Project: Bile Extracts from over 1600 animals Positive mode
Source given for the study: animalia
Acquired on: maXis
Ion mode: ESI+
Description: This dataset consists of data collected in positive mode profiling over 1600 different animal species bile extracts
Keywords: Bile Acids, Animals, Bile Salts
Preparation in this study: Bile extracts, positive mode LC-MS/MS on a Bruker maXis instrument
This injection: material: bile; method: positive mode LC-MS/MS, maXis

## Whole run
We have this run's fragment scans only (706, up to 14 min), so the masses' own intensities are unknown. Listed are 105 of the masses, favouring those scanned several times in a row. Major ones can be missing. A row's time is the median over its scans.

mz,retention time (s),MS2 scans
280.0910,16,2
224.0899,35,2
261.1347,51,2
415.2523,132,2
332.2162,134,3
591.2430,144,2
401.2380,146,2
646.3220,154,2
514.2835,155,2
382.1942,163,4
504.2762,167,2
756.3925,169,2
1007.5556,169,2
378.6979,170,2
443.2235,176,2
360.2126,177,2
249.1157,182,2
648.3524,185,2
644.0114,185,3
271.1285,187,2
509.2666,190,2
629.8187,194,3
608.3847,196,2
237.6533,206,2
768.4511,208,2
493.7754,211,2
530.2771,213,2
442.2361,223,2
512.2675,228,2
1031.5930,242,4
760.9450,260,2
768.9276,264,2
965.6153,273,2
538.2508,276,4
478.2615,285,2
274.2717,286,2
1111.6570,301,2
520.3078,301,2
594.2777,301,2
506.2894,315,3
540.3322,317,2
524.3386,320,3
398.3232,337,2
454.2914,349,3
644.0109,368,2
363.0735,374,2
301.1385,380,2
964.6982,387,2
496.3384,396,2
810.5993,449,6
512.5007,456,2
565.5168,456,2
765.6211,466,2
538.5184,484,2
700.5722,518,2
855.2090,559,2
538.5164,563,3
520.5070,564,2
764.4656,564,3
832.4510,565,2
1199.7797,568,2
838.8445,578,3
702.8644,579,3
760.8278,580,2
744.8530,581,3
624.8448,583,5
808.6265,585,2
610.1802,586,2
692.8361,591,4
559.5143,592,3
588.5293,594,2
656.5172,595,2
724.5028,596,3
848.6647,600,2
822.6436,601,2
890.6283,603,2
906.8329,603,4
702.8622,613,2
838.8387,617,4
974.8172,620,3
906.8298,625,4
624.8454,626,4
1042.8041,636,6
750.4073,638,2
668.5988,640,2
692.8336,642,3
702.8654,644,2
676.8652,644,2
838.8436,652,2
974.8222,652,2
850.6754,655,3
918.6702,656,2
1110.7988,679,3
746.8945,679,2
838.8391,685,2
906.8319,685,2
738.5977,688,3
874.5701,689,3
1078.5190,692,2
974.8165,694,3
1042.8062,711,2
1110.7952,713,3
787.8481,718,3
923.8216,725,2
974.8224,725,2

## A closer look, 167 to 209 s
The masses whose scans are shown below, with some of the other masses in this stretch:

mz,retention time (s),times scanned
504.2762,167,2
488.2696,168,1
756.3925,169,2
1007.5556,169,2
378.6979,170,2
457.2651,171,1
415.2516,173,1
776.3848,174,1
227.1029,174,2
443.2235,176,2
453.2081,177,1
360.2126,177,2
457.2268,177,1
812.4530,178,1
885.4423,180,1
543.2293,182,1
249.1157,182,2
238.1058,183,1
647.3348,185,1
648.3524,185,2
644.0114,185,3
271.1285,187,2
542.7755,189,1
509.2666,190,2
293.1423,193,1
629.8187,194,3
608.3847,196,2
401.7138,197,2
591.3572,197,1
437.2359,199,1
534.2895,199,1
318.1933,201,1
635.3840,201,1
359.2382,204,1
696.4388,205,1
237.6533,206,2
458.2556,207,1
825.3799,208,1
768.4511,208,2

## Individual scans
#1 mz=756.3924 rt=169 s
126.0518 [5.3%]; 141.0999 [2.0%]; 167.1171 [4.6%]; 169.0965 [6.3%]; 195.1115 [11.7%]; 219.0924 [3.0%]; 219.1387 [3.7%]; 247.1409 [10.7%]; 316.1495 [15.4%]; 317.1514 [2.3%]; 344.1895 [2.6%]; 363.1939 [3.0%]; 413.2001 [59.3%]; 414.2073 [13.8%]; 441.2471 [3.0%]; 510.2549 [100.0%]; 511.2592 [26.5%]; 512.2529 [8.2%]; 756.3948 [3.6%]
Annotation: Formula C41H48F3N9O2 ([M+H]+), rings plus double bonds: 21. No structure assigned.
Fragment ions: m/z 169.0965 C8H13N2O2+ | m/z 195.1115 C10H15N2O2+ | m/z 756.3948 C41H49F3N9O2+ precursor

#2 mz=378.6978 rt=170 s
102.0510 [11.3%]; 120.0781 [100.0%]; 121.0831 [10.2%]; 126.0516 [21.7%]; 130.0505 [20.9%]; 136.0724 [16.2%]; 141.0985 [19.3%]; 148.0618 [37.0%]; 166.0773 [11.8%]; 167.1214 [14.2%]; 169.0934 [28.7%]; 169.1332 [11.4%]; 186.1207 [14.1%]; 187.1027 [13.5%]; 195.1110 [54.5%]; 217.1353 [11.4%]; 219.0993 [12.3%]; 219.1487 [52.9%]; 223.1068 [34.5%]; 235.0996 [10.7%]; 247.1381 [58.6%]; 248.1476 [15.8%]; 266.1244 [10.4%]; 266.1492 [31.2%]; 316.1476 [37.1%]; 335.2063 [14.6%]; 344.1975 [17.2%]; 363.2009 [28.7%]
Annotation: Low-mass fragments fit 169.1332 C9H17N2O+.

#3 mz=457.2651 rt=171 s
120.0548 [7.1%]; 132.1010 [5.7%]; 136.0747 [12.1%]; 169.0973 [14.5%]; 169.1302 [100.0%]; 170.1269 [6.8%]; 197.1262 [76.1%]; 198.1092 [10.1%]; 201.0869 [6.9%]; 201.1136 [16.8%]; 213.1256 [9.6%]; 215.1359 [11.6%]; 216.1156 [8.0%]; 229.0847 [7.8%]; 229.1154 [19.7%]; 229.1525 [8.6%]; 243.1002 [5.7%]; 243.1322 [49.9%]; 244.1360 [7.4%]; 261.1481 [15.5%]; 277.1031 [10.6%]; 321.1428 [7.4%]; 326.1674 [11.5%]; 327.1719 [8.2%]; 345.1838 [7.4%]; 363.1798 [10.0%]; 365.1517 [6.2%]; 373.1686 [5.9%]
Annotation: Ion C21H37N4O7+, likely [M+H]+ of C21H36N4O7; structure open. A better scan would help confirm this.
Fragment ions: m/z 120.0548 C6H6N3+ | m/z 132.1010 C6H14NO2+ | m/z 136.0747 C8H10NO+ | m/z 170.1269 C8H16N3O+ | m/z 197.1262 C10H17N2O2+ | m/z 198.1092 C8H14N4O2+• | m/z 201.1136 C13H15NO+• | m/z 213.1256 C15H17O+ | m/z 229.0847 C14H13O3+ | m/z 229.1154 C10H17N2O4+ | m/z 229.1525 C11H21N2O3+ | m/z 243.1002 C15H15O3+ | m/z 243.1322 C11H19N2O4+ | m/z 261.1481 C16H21O3+ | m/z 326.1674 C15H24N3O5+ | m/z 373.1686 C15H25N4O7+ (loss of C6H12)

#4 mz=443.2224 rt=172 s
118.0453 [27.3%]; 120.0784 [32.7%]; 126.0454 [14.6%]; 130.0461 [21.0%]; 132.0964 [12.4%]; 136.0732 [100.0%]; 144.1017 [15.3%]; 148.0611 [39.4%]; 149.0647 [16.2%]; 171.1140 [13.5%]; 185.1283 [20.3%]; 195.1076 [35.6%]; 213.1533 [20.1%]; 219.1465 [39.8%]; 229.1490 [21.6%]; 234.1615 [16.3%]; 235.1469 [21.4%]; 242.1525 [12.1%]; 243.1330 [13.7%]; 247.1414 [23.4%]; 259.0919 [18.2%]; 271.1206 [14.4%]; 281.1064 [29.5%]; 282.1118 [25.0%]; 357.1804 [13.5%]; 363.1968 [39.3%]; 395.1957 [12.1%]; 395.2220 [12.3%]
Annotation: Low-mass fragments fit 144.1017 C7H14NO2+.

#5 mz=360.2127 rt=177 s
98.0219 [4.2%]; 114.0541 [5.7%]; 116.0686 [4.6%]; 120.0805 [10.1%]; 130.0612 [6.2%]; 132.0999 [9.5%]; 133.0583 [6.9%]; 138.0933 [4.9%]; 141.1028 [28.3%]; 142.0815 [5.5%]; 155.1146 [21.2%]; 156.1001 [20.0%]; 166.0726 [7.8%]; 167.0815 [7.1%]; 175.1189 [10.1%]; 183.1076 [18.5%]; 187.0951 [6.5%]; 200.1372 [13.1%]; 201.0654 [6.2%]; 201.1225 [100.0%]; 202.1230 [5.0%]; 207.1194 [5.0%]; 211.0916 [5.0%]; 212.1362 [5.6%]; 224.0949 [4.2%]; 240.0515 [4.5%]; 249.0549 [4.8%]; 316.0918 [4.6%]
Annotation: Ion C16H30N3O6+, likely [M+H]+ of C16H29N3O6; structure open. Likely class: Polypeptides. A better scan would help confirm this.
Fragment ions: m/z 114.0541 C5H8NO2+ | m/z 120.0805 C8H10N+ | m/z 156.1001 C8H14NO2+ | m/z 187.0951 C9H15O4+ | m/z 200.1372 C9H18N3O2+ | m/z 201.1225 C9H17N2O3+ | m/z 211.0916 C6H15N2O6+
Possible structures for C16H29N3O6 [M+H]+ (probability): Asp-Ile-Ile, CCC(C)C(NC(=O)C(NC(=O)C(N)CC(=O)O)C(C)CC)C(=O)O 0.09 | Asp-Leu-Ile, CCC(C)C(NC(=O)C(CC(C)C)NC(=O)C(N)CC(=O)O)C(=O)O 0.06 | Asp-Leu-Leu, CC(C)CC(NC(=O)C(CC(C)C)NC(=O)C(N)CC(=O)O)C(=O)O 0.06 | Asp-Ile-Leu, CCC(C)C(NC(=O)C(N)CC(=O)O)C(=O)NC(CC(C)C)C(=O)O 0.06 | something else 0.73

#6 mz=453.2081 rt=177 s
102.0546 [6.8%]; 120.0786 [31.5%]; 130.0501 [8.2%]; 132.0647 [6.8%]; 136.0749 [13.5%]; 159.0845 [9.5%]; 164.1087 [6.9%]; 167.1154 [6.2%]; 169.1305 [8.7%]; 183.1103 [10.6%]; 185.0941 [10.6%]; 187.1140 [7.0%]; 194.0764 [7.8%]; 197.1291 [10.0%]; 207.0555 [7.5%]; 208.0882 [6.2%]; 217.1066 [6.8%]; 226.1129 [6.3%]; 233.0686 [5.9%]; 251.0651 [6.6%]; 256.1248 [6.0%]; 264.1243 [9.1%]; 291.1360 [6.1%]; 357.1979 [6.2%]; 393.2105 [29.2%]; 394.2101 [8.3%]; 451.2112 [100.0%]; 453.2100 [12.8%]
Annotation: Low-mass fragments fit 136.0749 C8H10NO+, 132.0647 C5H10NO3+, 102.0546 C4H8NO2+.

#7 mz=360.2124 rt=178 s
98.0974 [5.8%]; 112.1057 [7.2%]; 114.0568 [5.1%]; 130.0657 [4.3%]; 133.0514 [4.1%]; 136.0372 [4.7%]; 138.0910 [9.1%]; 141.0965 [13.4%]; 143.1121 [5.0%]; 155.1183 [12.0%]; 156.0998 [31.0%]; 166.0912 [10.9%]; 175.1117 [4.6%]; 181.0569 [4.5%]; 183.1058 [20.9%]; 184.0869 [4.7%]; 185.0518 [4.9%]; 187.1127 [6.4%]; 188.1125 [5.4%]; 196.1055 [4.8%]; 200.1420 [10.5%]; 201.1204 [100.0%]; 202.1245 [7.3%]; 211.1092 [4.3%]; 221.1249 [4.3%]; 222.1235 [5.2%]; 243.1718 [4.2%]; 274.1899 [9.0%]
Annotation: Ion formula C16H30N3O6+; adduct and structure open. A better scan would help confirm this.

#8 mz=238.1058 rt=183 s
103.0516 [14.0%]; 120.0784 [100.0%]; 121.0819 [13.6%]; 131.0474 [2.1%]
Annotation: Ion formula C12H16NO4+; adduct and structure open. A better scan would help confirm this.

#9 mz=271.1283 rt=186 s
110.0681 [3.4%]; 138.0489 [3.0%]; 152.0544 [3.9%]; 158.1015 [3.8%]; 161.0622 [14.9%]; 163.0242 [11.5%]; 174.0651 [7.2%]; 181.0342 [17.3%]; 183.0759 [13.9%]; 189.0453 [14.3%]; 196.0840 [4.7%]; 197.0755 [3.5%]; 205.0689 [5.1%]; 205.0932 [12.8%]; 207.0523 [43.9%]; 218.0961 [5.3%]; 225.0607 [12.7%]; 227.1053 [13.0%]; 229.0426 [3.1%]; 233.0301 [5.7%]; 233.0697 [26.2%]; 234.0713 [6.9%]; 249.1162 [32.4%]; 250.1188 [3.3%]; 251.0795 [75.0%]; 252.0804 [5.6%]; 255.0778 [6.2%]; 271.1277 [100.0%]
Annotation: Likely calcium adduct ion: CaC9H24N2O3Na+.

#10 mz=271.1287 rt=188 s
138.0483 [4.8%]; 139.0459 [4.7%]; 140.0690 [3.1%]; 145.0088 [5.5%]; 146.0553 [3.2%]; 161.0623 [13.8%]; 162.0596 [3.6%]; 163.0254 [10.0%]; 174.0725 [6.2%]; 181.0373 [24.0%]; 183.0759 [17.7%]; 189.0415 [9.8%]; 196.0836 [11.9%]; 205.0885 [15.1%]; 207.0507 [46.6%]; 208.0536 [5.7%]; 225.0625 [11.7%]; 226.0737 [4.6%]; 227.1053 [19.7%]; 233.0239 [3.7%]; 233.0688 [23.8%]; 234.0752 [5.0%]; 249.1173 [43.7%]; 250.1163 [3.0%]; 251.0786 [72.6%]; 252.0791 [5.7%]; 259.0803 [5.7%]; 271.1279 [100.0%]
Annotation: Likely calcium adduct ion: CaC9H24N2O3Na+.

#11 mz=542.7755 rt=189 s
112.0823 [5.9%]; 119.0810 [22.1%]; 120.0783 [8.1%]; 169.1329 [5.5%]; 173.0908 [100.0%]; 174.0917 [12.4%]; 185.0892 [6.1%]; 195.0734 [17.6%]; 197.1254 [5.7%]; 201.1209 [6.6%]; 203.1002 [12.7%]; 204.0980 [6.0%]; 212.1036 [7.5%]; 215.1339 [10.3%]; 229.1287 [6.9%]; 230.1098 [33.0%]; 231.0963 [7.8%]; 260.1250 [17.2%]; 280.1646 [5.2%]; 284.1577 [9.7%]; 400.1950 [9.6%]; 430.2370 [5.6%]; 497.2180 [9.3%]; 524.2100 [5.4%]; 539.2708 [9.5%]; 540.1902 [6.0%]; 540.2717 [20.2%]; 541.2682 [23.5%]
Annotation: Low-mass fragments fit 173.0908 C7H13N2O3+, 169.1329 C9H17N2O+.

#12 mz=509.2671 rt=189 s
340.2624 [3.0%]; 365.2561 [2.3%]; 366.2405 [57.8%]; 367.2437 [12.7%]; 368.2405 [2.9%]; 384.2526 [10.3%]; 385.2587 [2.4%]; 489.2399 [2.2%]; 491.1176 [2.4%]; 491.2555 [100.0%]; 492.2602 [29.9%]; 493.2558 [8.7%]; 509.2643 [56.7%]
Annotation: Losses from the precursor: H2O to 491.2555. Ranked ion formulas (unconfirmed): C26H41N2O6S+ 0.37.

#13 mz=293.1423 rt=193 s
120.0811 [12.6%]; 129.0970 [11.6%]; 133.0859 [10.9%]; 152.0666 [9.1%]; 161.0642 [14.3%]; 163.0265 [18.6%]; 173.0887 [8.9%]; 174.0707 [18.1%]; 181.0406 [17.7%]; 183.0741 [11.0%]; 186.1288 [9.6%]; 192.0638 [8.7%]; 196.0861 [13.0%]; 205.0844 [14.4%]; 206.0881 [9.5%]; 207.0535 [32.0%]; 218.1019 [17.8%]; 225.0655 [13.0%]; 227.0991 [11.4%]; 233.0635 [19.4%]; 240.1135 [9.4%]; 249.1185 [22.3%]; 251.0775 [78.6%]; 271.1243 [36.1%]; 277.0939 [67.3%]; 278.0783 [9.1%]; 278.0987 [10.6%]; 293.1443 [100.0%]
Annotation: Likely calcium adduct ion: CaC15H25O3+.

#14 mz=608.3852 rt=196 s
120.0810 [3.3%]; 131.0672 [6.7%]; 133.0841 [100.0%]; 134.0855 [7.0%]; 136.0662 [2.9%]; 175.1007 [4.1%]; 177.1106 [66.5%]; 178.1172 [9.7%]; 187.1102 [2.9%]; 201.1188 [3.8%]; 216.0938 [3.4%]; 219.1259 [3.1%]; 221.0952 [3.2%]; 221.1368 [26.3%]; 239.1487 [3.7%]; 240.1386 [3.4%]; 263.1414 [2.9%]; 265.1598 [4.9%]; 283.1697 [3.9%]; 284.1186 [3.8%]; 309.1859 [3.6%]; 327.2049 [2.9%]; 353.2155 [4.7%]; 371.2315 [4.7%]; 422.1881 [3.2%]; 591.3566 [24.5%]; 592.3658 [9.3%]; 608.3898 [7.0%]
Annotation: Likely HO-PEG13-OH, OCCOCCOCCOCCOCCOCCOCCOCCOCCOCCOCCOCCOCCO (C26H54O14, [M+NH4]+). Likely class: Organooxygen compounds.
Fragment ions: m/z 133.0841 C6H13O3+ (piece *CCOCCOCCO) | m/z 177.1106 C8H17O4+ (piece *CCOCCOCCOCCO) | m/z 221.1368 C10H21O5+ (piece *CCOCCOCCOCCOCCO) | m/z 591.3566 C26H55O14+ (loss of NH3)
Possible structures for C26H54O14 [M+NH4]+ (probability): HO-PEG13-OH, OCCOCCOCCOCCOCCOCCOCCOCCOCCOCCOCCOCCOCCO 0.72 | something else 0.28

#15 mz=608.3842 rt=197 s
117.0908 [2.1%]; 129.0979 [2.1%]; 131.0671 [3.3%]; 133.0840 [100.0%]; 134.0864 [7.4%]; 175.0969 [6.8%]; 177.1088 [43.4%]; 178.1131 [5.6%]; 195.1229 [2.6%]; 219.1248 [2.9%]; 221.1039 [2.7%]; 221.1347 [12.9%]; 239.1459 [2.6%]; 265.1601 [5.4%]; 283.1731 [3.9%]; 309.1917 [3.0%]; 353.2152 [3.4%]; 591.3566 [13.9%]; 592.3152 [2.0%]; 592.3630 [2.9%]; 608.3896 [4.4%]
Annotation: Ion formula C26H58NO14+; adduct and structure open. A better scan would help confirm this. Much of the strong signal is not assigned to this ion.

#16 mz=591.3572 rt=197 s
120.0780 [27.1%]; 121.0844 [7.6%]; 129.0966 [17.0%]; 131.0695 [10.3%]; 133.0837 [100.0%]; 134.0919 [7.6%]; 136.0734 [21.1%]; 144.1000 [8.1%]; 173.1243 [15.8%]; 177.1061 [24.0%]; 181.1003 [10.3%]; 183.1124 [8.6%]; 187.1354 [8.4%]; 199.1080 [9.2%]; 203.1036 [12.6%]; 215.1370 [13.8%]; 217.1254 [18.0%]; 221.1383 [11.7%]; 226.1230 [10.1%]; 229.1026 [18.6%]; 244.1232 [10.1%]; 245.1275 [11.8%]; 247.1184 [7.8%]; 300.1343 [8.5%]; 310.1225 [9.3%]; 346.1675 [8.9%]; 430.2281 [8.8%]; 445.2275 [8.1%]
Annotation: Comes out with scan 14, and the two masses fit one molecule, C26H54O14, as [M+NH4]+ there and [M+H]+ here. So this ion is probably C26H55O14+.

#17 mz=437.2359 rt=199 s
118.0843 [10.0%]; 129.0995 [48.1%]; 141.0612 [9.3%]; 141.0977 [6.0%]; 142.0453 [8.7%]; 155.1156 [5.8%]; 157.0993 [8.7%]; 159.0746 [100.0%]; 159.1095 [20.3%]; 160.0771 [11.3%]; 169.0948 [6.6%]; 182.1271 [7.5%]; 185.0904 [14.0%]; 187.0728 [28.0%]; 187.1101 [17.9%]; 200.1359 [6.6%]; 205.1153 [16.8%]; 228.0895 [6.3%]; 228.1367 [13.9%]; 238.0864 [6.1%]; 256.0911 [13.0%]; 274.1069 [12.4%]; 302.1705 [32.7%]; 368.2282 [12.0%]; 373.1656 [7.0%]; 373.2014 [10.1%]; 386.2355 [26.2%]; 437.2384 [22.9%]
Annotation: Low-mass fragments fit 159.0746 C6H11N2O3+, 157.0993 C12H13+.

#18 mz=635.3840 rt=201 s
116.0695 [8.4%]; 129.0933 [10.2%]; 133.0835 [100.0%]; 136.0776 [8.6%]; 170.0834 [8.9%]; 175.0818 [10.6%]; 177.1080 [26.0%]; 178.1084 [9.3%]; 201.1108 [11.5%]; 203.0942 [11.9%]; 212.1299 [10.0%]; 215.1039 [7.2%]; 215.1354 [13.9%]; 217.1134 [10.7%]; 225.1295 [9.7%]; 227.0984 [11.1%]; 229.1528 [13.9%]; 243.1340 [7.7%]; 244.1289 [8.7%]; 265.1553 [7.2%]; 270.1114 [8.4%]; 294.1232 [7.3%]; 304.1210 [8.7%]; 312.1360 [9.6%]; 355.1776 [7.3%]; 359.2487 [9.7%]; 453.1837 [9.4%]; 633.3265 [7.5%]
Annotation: Ion formula probably C28H59O15+. A better scan would help confirm this. Much of the strong signal is not assigned to this ion.

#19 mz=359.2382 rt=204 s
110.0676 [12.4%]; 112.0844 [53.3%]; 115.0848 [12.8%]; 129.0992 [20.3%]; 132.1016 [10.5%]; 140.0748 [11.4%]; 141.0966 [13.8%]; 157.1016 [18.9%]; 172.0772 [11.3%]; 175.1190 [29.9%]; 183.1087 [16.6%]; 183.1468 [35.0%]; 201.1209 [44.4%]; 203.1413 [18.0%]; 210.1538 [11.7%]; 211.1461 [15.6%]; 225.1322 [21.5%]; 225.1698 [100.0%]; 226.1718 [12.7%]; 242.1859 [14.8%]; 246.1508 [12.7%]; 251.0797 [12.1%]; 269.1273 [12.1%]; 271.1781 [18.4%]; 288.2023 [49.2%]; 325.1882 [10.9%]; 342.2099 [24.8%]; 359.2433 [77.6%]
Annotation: Losses from the precursor: NH3 to 342.2099. Low-mass fragments fit 132.1016 C6H14NO2+.

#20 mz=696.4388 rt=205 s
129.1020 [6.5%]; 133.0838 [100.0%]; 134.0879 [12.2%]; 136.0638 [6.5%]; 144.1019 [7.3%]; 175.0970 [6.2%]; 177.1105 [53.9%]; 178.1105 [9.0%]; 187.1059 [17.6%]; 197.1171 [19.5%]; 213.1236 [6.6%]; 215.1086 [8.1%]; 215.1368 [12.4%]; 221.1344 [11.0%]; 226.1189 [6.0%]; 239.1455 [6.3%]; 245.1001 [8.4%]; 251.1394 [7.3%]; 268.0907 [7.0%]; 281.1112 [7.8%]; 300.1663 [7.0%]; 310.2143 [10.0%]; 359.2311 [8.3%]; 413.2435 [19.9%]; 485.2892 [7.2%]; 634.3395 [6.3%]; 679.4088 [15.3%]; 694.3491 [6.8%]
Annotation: Ion formula probably C30H66NO16+. A better scan would help confirm this. Much of the strong signal is not assigned to this ion.

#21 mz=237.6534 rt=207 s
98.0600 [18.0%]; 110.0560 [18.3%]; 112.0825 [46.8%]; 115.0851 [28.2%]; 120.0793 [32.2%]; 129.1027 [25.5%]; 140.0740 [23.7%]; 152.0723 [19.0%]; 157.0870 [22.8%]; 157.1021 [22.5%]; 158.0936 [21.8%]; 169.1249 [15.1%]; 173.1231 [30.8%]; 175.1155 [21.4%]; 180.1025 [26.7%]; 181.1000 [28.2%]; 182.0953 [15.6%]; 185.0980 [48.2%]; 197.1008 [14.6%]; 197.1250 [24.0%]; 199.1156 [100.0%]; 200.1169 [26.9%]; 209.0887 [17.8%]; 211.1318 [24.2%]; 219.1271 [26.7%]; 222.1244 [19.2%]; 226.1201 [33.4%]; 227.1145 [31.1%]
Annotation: No annotation.

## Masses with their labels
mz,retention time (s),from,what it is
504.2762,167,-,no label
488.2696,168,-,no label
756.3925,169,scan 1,probably C41H48F3N9O2 [M+H]+
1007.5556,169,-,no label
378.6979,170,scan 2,no label
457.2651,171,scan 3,probably C21H36N4O7 [M+H]+
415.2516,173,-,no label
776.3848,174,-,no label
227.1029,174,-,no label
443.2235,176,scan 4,no label
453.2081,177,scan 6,no label
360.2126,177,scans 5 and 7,probably C16H29N3O6 [M+H]+
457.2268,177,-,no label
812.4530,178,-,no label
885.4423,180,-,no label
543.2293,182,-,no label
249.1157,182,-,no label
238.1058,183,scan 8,probably C12H16NO4+
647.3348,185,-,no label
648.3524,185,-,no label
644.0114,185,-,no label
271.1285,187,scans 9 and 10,probably a calcium adduct ion
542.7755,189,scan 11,no label
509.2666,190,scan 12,no label
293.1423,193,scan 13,probably a calcium adduct ion
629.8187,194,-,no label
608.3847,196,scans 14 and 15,"likely HO-PEG13-OH, C26H54O14 [M+NH4]+, usually a lab contaminant"
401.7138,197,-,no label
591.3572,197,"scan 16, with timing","probably [M+H]+ of the molecule that gives 608.3847 (likely HO-PEG13-OH), usually a lab contaminant"
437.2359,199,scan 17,no label
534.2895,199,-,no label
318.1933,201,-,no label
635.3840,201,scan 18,tentatively C28H59O15+ (the spectrum may be mixed)
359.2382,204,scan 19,no label
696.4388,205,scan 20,tentatively C30H66NO16+ (the spectrum may be mixed)
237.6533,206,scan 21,no label
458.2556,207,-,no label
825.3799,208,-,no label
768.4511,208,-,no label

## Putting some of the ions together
- At 196 s, 2 masses probably come from one molecule, likely HO-PEG13-OH (C26H54O14), usually a lab contaminant: 608.3847 [M+NH4]+ and 591.3572 [M+H]+.